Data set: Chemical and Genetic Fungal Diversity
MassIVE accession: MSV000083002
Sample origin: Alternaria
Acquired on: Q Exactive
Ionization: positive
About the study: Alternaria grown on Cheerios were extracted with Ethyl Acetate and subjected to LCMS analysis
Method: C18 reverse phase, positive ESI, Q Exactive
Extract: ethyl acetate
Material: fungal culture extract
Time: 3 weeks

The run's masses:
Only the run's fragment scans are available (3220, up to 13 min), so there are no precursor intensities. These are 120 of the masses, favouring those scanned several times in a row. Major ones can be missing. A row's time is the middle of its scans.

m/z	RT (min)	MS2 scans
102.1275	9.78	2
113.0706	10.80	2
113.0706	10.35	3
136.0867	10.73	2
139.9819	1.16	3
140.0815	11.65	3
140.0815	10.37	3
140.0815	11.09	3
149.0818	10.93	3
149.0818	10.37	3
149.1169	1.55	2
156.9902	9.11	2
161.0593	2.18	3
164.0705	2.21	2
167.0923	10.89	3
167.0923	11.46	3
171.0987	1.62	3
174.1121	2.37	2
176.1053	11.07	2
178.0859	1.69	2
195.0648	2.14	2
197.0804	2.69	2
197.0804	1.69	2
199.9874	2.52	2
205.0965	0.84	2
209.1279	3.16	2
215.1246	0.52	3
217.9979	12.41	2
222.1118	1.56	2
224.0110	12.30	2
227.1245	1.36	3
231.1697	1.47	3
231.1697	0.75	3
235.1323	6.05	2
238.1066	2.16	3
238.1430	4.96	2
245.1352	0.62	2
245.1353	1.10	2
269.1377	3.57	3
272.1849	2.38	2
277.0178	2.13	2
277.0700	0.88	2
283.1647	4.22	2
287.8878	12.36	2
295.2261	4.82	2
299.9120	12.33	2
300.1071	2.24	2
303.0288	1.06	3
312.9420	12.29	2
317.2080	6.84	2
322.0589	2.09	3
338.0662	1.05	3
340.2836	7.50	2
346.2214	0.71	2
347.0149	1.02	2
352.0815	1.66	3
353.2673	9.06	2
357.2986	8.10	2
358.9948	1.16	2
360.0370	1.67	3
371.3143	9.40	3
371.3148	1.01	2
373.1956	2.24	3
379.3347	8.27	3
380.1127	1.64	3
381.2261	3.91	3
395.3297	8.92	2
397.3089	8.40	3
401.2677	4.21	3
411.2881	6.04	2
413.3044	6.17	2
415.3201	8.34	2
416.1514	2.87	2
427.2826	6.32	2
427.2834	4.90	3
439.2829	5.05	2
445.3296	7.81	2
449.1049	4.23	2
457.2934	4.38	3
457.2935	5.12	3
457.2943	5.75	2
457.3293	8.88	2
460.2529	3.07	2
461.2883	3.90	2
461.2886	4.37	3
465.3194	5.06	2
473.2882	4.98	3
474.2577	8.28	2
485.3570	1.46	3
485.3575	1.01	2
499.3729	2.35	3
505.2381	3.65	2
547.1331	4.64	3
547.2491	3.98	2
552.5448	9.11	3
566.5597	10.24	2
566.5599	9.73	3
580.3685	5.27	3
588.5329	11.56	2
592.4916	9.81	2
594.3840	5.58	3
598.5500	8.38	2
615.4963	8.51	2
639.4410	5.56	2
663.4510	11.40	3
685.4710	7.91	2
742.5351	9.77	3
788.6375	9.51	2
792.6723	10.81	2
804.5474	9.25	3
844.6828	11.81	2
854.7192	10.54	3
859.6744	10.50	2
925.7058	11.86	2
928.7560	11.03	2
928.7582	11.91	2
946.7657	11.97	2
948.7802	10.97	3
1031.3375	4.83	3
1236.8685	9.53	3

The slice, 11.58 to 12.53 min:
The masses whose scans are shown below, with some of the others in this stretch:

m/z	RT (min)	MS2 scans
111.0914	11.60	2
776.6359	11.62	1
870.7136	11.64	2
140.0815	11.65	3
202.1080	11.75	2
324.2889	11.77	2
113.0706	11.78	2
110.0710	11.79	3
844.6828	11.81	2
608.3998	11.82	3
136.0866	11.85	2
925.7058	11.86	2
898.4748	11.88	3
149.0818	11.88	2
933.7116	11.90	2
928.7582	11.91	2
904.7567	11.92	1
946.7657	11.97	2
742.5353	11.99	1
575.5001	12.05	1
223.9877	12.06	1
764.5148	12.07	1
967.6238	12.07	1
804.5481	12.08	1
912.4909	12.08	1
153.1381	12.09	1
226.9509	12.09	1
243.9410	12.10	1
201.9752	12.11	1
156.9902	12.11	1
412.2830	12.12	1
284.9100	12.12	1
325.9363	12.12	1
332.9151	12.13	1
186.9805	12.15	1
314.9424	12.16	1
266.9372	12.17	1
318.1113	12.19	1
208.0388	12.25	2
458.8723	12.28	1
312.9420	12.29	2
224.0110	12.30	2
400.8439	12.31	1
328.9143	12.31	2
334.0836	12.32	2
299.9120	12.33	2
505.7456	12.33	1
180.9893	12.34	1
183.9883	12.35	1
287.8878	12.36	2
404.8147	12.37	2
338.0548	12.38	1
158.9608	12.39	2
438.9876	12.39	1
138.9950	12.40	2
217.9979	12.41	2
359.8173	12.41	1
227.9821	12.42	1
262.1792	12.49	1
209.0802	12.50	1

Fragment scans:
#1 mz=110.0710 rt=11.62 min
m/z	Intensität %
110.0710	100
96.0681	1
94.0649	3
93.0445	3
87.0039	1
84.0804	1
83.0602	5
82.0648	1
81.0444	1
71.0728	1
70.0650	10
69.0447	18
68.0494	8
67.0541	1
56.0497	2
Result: Ion formula C5H8N3+; adduct and structure open. (p = 1.00).
Peak formulas, by exact mass: 56.0497 C3H6N+ loss of C2H2N2; 68.0494 C4H6N+ loss of CH2N2; 69.0447 C3H5N2+ loss of C2H3N; 70.0650 C4H8N+ loss of CN2; 81.0444 C4H5N2+ loss of CH3N; 83.0602 C4H7N2+ loss of HCN; 93.0445 C5H5N2+ loss of NH3; 110.0710 C5H8N3+ (precursor)

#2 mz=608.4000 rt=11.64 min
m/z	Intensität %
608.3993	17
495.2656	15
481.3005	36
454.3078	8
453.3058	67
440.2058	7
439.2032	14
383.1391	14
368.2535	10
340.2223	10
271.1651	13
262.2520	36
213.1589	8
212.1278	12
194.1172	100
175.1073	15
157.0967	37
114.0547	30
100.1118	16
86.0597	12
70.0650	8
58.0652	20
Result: Likely formula C31H53N5O7 ([M+H]+, ion C31H54N5O7+). (p = 0.98). Likely class: Peptidomimetics.
Peak formulas, by exact mass: 58.0652 C3H8N+; 70.0650 C4H8N+; 86.0597 C4H8NO+; 100.1118 C6H14N+; 114.0547 C5H8NO2+; 157.0967 C7H13N2O2+; 175.1073 C7H15N2O3+; 194.1172 C11H16NO2+; 212.1278 C11H18NO3+; 213.1589 C11H21N2O2+; 262.2520 C18H32N+; 271.1651 C13H23N2O4+; 340.2223 C17H30N3O4+; 368.2535 C19H34N3O4+; 453.3058 C23H41N4O5+; 481.3005 C24H41N4O6+; 608.3993 C31H54N5O7+ (precursor)
Structure candidates for C31H53N5O7 [M+H]+, most likely first: 7% CCC(C)C1NC(=O)C2CCCN2C(=O)C(C(C)CC)OC(=O)CCNC(=O)C(C)N(C)C(=O)C(C(C)CC)N(C)C1=O; 6% CCC(C)C1N=C(O)C2CCCN2C(=O)C(CC(C)C)OC(=O)CCN=C(O)C(C)N(C)C(=O)C(C(C)CC)N(C)C1=O; 87% other

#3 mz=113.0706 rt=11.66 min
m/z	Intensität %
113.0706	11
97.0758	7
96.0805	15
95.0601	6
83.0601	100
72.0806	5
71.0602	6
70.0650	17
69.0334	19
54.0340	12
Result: Likely formula C5H8N2O ([M+H]+, ion C5H9N2O+). (p = 0.92).
Peak formulas, by exact mass: 54.0340 C3H4N+ loss of C2H5NO; 69.0334 C4H5O+ loss of CH4N2; 70.0650 C4H8N+ loss of HNCO; 71.0602 C3H7N2+ loss of C2H2O; 83.0601 C4H7N2+ loss of CH2O; 95.0601 C5H7N2+ loss of H2O; 113.0706 C5H9N2O+ (precursor)
Structure candidates for C5H8N2O [M+H]+, most likely first: 28% 2H-pyrimidin-1-ylmethanol, OCN1C=CC=NC1; 72% other

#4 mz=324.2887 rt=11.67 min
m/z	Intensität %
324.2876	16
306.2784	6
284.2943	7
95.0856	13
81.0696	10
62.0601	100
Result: [M+H]+ of NAE 18:2, C20H37NO2. (p = 0.96).
Peak formulas, by exact mass: 62.0601 C2H8NO+; 81.0696 C6H9+; 95.0856 C7H11+; 306.2784 C20H36NO+ loss of H2O; 324.2876 C20H38NO2+ (precursor)

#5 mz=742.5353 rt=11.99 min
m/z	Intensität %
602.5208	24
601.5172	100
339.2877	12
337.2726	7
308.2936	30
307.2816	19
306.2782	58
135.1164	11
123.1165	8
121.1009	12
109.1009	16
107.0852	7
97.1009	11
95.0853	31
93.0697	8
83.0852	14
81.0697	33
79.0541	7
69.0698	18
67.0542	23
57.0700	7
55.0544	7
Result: phosphatidylethanolamine; PE 36:3; C41H76NO8P; [M+H]+. Only the total of carbons and double bonds is known.
Peak formulas, by exact mass: 55.0544 C4H7+; 57.0700 C4H9+; 67.0542 C5H7+; 69.0698 C5H9+; 79.0541 C6H7+; 81.0697 C6H9+; 83.0852 C6H11+; 93.0697 C7H9+; 95.0853 C7H11+; 97.1009 C7H13+; 107.0852 C8H11+; 109.1009 C8H13+; 123.1165 C9H15+; 135.1164 C10H15+; 306.2782 C20H36NO+; 308.2936 C20H38NO+; 337.2726 C21H37O3+; 339.2877 C21H39O3+; 601.5172 C39H69O4+

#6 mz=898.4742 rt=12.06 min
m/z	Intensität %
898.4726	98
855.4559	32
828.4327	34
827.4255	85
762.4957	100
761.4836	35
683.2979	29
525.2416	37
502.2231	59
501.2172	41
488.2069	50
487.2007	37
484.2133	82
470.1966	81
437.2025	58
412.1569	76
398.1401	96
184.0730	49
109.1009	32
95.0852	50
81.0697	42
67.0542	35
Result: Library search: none. No formula scored well. Small ions: 109.1009 C8H13+, 95.0852 C7H11+, 81.0697 C6H9+, 67.0542 C5H7+.

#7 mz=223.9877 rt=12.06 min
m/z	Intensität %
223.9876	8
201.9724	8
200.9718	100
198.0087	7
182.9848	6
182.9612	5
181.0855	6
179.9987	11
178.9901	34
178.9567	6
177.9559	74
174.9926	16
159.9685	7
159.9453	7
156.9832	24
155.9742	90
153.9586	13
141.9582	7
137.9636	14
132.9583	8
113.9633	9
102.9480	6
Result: Likely inorganic or metal-containing ion. (p = 0.80)

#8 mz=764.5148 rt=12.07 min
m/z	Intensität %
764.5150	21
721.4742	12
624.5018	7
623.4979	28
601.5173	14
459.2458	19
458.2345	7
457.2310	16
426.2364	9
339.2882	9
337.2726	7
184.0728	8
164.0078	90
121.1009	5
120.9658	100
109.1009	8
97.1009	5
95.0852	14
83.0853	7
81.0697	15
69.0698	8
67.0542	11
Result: Elutes with scan 5, and together they fit one molecule, C41H76NO8P, as [M+H]+ there and [M+Na]+ here. That would make the ion C41H76NNaO8P+.
Peak formulas, by exact mass: 67.0542 C5H7+; 69.0698 C5H9+; 81.0697 C6H9+; 83.0853 C6H11+; 95.0852 C7H11+; 97.1009 C7H13+; 109.1009 C8H13+; 164.0078 C2H8NNaO4P+; 337.2726 C21H37O3+; 339.2882 C21H39O3+; 426.2364 C20H38NNaO5P+; 457.2310 C21H39NaO7P+; 459.2458 C21H41NaO7P+; 601.5173 C39H69O4+; 623.4979 C39H68NaO4+; 721.4742 C39H71NaO8P+ loss of C2H5N; 764.5150 C41H76NNaO8P+ (precursor)

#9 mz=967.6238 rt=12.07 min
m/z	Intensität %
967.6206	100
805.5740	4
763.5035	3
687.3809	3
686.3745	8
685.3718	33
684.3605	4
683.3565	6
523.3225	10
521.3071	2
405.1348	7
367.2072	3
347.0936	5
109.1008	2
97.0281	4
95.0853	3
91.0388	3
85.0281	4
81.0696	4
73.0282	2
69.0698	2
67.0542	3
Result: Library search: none. No formula scored well. Precursor loses C6H10O5 to 805.5740. Small ions: 109.1008 C8H13+, 97.0281 C5H5O2+, 95.0853 C7H11+, 91.0388 C3H7O3+, 85.0281 C4H5O2+, 81.0696 C6H9+, 73.0282 C3H5O2+, 69.0698 C5H9+, 67.0542 C5H7+.

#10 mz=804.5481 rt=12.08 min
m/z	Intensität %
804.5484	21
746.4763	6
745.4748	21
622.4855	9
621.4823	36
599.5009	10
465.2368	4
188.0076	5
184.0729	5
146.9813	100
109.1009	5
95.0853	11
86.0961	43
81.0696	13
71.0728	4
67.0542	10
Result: A weak lead: PC 36:4, C44H80NO8P, [M+Na]+. (p = 0.60).
Peak formulas, by exact mass: 67.0542 C5H7+; 81.0696 C6H9+; 86.0961 C5H12N+; 95.0853 C7H11+; 109.1009 C8H13+; 146.9813 C2H5NaO4P+; 188.0076 C4H8NNaO4P+; 465.2368 C23H39NaO6P+; 745.4748 C41H71NaO8P+ loss of C3H9N; 804.5484 C44H80NNaO8P+ (precursor)

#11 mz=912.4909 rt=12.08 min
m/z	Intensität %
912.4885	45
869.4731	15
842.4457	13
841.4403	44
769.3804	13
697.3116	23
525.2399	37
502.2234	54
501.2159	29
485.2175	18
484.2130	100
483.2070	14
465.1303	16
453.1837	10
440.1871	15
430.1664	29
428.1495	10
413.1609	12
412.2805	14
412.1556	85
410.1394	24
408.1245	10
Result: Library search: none. No formula scored well.

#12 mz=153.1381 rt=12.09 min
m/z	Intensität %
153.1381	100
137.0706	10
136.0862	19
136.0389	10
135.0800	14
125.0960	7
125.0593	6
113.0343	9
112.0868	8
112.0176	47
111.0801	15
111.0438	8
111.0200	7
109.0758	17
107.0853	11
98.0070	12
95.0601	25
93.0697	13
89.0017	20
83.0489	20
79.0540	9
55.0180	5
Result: Ion formula C9H17N2+; adduct and structure open. This ion alone may not settle the call.

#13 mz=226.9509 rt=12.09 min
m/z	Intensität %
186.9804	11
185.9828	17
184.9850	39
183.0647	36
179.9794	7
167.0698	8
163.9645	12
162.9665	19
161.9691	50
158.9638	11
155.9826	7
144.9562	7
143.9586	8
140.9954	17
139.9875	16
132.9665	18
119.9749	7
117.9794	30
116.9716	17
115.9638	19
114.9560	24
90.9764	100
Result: Likely salt cluster ion. (p = 0.65)

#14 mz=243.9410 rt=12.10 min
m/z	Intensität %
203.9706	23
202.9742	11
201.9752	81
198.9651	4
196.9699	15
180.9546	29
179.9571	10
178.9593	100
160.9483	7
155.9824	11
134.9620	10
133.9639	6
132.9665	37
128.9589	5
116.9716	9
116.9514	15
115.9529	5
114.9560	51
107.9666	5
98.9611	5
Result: Likely inorganic or metal-containing ion. (p = 0.80)

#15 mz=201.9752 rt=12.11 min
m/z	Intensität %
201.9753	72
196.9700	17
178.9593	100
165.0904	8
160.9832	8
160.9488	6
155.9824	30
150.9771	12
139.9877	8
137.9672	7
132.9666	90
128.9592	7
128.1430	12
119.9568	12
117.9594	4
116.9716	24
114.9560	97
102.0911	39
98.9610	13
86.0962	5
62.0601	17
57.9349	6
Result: Likely inorganic or metal-containing ion. (p = 0.80)

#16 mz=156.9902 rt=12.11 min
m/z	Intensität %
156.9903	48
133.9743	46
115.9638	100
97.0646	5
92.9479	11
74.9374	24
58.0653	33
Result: Likely inorganic or metal-containing ion. A better scan would help confirm this. (p = 0.78)

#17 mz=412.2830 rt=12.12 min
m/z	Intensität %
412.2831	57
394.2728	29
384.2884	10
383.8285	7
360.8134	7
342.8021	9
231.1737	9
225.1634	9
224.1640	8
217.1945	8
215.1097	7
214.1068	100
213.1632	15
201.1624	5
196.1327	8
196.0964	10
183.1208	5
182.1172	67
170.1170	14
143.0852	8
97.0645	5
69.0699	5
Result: Ion formula C26H38NO3+; adduct and structure open. (p = 0.99). Likely class: Prenol lipids.
Peak formulas, by exact mass: 69.0699 C5H9+; 97.0645 C6H9O+; 143.0852 C11H11+; 170.1170 C9H16NO2+; 182.1172 C10H16NO2+; 196.0964 C10H14NO3+; 196.1327 C11H18NO2+; 201.1624 C15H21+; 213.1632 C16H21+; 217.1945 C16H25+; 224.1640 C13H22NO2+; 225.1634 C17H21+; 231.1737 C16H23O+; 384.2884 C25H38NO2+ loss of CO; 394.2728 C26H36NO2+ loss of H2O; 412.2831 C26H38NO3+ (precursor)

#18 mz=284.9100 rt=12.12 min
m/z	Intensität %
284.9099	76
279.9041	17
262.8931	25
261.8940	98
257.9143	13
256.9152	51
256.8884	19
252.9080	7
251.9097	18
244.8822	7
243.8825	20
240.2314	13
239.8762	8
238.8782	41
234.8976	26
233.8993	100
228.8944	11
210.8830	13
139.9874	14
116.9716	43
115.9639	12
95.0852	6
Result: Likely inorganic or metal-containing ion. (p = 0.80)

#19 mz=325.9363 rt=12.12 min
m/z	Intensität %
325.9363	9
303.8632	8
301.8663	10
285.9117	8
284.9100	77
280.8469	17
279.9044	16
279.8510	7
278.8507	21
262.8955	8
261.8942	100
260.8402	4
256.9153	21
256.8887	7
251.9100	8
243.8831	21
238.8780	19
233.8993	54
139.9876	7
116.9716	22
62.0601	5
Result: Likely inorganic or metal-containing ion. (p = 0.80)

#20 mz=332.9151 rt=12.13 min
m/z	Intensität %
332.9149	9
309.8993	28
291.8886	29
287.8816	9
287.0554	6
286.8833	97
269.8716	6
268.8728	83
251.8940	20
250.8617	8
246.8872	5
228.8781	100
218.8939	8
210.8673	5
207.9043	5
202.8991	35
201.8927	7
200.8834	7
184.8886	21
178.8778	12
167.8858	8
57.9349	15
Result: Likely inorganic or metal-containing ion. (p = 0.80)

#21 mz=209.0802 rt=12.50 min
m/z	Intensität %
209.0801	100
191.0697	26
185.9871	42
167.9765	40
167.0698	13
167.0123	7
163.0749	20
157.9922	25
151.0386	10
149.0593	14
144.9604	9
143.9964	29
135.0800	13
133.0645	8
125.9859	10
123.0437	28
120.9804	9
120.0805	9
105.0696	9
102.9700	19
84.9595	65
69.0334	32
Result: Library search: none. No formula scored well. Precursor loses H2O to 191.0697, CH2O2 to 163.0749, C2H4O2 to 149.0593, C2H2O3 to 135.0800. Small ions: 135.0800 C9H11O+, 123.0437 C7H7O2+, 105.0696 C8H9+, 69.0334 C4H5O+.

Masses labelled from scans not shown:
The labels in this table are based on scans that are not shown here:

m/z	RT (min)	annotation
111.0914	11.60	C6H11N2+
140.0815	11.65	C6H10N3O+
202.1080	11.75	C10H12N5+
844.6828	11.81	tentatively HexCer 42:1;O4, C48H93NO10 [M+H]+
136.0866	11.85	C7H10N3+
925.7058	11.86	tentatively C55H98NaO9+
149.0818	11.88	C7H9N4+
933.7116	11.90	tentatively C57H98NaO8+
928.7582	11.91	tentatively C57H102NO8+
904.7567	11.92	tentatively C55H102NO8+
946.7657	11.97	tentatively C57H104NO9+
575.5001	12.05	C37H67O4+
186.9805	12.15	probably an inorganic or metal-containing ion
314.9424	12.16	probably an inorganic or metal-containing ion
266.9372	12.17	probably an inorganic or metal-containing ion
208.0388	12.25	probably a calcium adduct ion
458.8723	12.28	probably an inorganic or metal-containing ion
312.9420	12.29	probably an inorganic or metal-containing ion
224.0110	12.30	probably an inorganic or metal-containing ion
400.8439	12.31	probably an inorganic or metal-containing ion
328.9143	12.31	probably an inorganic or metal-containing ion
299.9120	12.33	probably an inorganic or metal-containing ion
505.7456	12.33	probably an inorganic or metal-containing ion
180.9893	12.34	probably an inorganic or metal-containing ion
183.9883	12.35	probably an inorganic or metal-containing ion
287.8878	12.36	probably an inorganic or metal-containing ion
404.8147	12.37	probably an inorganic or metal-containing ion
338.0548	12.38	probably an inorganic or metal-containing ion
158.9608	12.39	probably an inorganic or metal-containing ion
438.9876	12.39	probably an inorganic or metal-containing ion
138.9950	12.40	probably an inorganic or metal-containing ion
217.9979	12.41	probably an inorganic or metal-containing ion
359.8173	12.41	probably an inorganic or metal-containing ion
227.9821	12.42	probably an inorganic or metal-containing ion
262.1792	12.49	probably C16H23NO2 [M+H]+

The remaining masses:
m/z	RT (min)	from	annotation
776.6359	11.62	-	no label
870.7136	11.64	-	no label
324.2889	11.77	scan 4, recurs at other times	NAE 18:2, C20H37NO2 [M+H]+ (perhaps background, or a peak's tail)
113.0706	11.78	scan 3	probably C5H8N2O [M+H]+
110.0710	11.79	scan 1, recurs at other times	C5H8N3+ (perhaps background, or a peak's tail)
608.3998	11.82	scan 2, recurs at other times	probably C31H53N5O7 [M+H]+ (perhaps background, or a peak's tail)
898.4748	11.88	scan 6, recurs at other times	no label (perhaps background, or a peak's tail)
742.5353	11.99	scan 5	PE 36:3, C41H76NO8P [M+H]+
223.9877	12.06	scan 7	probably an inorganic or metal-containing ion
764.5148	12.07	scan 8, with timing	probably [M+Na]+ of the molecule that gives 742.5353 (PE 36:3)
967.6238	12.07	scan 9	no label
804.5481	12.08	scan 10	tentatively PC 36:4, C44H80NO8P [M+Na]+
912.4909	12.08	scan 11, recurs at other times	no label (perhaps background, or a peak's tail)
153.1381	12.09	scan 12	probably C9H17N2+
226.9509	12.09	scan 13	probably a salt cluster ion
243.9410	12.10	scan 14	probably an inorganic or metal-containing ion
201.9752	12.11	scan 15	probably an inorganic or metal-containing ion
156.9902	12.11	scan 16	probably an inorganic or metal-containing ion
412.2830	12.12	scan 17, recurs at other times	C26H38NO3+ (perhaps background, or a peak's tail)
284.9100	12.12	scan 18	probably an inorganic or metal-containing ion
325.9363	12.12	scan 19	probably an inorganic or metal-containing ion
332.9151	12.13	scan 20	probably an inorganic or metal-containing ion
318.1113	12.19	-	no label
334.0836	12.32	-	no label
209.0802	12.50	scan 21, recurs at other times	no label (perhaps background, or a peak's tail)

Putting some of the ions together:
- At 11.99 min, 2 masses probably come from one molecule, PE 36:3 (C41H76NO8P): 742.5353 [M+H]+ and 764.5148 [M+Na]+.